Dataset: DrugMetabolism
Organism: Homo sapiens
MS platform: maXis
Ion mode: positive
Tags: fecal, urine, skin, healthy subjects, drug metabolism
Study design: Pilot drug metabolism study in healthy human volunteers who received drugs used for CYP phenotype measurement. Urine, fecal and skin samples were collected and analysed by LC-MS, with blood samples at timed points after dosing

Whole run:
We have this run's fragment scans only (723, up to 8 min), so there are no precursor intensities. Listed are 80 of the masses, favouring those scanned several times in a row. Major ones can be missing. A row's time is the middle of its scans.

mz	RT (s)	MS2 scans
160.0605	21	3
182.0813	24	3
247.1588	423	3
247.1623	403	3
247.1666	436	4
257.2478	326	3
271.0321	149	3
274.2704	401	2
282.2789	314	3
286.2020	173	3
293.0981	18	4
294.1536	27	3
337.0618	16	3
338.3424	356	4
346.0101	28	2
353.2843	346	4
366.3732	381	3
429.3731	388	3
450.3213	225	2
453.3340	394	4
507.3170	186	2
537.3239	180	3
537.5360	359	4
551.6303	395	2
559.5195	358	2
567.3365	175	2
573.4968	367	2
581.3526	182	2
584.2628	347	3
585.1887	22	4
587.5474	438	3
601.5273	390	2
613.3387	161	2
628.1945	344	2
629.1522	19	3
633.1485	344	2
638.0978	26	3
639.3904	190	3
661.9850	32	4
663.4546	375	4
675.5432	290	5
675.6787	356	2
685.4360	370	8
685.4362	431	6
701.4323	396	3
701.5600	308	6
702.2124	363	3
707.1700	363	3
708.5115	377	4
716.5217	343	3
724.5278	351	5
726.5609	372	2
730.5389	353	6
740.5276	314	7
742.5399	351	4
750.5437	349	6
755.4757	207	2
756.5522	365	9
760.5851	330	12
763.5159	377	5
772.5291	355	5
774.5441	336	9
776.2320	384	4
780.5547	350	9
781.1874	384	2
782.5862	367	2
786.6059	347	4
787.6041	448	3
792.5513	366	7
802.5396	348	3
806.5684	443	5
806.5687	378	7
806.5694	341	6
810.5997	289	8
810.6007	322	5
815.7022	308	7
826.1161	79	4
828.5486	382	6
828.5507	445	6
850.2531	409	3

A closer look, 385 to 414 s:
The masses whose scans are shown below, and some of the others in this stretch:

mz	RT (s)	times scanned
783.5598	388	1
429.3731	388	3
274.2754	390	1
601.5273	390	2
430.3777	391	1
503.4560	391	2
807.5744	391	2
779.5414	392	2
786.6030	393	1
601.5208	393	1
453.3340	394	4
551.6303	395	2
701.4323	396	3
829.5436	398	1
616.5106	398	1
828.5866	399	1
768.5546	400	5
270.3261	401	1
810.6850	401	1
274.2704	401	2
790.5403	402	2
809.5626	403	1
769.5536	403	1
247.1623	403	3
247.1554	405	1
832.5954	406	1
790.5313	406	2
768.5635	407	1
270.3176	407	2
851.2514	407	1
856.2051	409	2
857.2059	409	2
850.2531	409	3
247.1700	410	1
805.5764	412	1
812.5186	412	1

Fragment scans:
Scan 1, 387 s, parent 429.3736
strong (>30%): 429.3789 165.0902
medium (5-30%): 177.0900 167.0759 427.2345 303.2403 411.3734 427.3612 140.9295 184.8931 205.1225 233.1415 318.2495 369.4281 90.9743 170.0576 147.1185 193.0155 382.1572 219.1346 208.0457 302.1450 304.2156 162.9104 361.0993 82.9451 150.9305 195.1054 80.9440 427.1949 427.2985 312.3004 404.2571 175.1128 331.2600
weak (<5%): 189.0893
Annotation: Ranked ion formulas (unconfirmed): C29H49O2+, score 0.10.

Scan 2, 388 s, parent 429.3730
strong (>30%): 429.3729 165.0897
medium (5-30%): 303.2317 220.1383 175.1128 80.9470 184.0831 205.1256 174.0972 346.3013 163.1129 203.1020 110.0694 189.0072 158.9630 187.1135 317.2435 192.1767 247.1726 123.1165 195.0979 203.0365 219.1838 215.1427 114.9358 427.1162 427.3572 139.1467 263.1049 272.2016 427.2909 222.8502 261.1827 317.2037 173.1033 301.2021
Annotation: Ion formula probably C29H49O2+.

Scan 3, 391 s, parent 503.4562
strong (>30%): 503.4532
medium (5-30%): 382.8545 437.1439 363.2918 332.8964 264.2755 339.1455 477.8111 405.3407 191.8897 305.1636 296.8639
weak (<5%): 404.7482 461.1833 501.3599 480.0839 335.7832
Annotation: Ion formula C30H60N2NaO2+; adduct and structure open. This ion alone may not settle the call.

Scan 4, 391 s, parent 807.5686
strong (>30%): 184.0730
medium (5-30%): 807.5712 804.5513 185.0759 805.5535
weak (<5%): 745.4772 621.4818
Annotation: A weak lead: PC 38:6, C46H80NO8P, [M+H]+. What was isolated is the M+1 isotope of that ion. Confidence 0.68.

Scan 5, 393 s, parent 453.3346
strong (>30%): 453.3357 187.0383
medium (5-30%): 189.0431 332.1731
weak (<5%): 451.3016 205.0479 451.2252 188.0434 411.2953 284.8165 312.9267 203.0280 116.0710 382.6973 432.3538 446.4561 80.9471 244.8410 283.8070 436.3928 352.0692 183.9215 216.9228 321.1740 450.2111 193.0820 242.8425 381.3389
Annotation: Ion formula probably C30H45O3+. A better scan would help confirm this. Confidence 0.70.
Annotated peaks: 187.0383 = C11H7O3+; 453.3357 = C30H45O3+ (precursor)

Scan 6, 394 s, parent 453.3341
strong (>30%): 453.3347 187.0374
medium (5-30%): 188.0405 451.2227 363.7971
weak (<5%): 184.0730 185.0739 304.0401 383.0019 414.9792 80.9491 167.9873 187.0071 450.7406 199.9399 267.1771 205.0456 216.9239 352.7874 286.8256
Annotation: Ion formula probably C30H45O3+. A better scan would help confirm this. Confidence 0.70.
Annotated peaks: 187.0374 = C11H7O3+; 453.3347 = C30H45O3+ (precursor)

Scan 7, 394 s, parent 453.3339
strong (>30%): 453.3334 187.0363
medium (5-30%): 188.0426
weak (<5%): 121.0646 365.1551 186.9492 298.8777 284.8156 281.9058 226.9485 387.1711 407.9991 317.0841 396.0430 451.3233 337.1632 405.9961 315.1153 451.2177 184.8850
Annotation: Ion formula probably C30H45O3+. A better scan would help confirm this. Confidence 0.70.
Annotated peaks: 187.0363 = C11H7O3+; 453.3334 = C30H45O3+ (precursor)

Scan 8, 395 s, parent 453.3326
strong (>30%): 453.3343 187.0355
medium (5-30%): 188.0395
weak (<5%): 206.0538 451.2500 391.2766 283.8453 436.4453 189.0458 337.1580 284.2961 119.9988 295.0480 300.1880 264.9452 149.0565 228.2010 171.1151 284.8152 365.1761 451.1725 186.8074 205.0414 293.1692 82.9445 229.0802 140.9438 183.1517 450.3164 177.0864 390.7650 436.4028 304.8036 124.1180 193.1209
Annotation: Ion formula probably C30H45O3+. A better scan would help confirm this.

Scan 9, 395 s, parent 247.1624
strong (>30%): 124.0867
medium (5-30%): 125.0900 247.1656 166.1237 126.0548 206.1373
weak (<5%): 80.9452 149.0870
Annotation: The ion at 124.0867 would be the monomer if this is a proton-bound dimer. Ranked ion formulas (unconfirmed): C11H23N2O4+, score 0.18.

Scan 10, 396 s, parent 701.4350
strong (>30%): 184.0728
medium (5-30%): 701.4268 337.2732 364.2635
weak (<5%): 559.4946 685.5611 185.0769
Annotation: Ranked ion formulas (unconfirmed): C37H62N2NaO9+, score 0.11.

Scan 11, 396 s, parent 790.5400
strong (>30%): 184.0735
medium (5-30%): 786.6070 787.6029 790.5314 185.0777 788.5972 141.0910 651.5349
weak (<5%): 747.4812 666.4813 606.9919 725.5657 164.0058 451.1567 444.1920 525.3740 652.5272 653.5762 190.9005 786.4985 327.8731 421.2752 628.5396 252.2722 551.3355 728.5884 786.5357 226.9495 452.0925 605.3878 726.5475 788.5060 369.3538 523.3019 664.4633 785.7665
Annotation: Ion formula probably C43H78NNaO8P+. This ion alone may not settle the call. Confidence 0.82.
Annotated peaks: 141.0910 = C8H13O2+; 790.5314 = C43H78NNaO8P+ (precursor)

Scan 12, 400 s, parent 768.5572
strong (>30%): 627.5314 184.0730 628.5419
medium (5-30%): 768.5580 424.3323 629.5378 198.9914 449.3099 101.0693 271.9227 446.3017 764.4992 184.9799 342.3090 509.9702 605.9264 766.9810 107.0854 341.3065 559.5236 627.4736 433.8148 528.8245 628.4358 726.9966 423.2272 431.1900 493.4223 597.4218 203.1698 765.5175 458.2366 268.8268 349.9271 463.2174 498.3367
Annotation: Ion formula probably C43H79NO8P+. Confidence 0.82. Likely class: Glycerophospholipids.
Annotated peaks: 107.0854 = C8H11+; 423.2272 = C23H36O5P+; 446.3017 = C23H45NO5P+; 493.4223 = C31H57O4+; 597.4218 = C34H62O6P+; 627.5314 = C41H71O4+; 628.4358 = C34H63NO7P+; 768.5580 = C43H79NO8P+ (precursor)

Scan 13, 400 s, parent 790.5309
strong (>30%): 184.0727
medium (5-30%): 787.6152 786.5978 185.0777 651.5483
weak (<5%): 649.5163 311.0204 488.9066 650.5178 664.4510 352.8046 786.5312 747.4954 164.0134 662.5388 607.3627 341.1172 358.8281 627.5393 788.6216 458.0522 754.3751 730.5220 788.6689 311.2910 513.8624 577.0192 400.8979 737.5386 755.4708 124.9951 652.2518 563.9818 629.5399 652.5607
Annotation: Ion formula probably C45H77NO8P+.
Annotated peaks: 184.0727 = C5H15NO4P+; 649.5163 = C43H69O4+

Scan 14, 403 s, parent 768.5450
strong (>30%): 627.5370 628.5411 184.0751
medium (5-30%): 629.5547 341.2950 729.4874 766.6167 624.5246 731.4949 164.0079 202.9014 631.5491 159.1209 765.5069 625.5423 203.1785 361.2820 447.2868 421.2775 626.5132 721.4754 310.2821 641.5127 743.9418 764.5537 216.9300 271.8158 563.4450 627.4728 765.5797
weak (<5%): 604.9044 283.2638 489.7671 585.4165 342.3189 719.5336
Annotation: Ion formula probably C43H79NO8P+. A better scan would help confirm this. Confidence 0.71.
Annotated peaks: 184.0751 = C12H10NO+; 203.1785 = C15H23+; 283.2638 = C18H35O2+; 361.2820 = C20H42O3P+; 447.2868 = C23H44O6P+; 627.4728 = C36H68O6P+; 627.5370 = C41H71O4+; 628.5411 = C37H75NO4P+

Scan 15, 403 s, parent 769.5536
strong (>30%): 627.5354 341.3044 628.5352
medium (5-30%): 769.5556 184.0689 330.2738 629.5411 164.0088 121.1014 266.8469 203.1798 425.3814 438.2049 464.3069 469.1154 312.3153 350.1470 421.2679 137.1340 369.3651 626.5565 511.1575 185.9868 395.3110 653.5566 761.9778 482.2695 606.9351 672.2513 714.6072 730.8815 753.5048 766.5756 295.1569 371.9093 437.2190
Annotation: Ion formula probably C43H79NO8P+. Confidence 0.77. Likely class: Glycerophospholipids. What was isolated is the M+1 isotope of that ion.

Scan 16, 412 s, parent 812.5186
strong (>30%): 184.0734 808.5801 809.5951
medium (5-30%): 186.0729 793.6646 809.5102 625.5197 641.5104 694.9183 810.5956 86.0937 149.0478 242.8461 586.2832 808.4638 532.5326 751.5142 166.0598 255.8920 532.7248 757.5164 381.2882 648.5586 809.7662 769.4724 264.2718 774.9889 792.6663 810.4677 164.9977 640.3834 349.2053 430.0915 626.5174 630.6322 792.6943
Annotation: Precursor ion composition C47H75NO8P+; no structure assigned.
Annotated peaks: 625.5197 = C41H69O4+; 641.5104 = C41H69O5+; 757.5164 = C45H74O7P+; 769.4724 = C45H70O8P+

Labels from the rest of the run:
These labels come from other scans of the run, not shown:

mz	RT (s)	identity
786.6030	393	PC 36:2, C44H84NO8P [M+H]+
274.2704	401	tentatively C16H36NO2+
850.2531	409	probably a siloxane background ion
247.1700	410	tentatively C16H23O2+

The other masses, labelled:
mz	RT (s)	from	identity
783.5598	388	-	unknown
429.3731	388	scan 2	tentatively C29H49O2+
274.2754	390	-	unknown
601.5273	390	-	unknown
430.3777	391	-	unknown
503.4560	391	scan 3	probably C30H60N2NaO2+
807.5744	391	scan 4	perhaps an isotope peak of C46H81NO8P+
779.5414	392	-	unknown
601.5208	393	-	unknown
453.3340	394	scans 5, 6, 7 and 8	tentatively C30H45O3+
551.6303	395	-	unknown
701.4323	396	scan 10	unknown
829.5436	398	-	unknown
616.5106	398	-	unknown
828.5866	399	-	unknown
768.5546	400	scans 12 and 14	tentatively C43H79NO8P+
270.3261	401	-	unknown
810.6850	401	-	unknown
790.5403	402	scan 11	tentatively C43H78NNaO8P+
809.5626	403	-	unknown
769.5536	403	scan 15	perhaps an isotope peak of C43H79NO8P+
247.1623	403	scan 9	unknown
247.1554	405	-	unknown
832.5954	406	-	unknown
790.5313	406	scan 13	tentatively C45H77NO8P+
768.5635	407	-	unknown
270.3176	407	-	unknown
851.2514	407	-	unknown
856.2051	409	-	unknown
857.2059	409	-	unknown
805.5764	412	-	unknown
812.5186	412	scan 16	C47H75NO8P+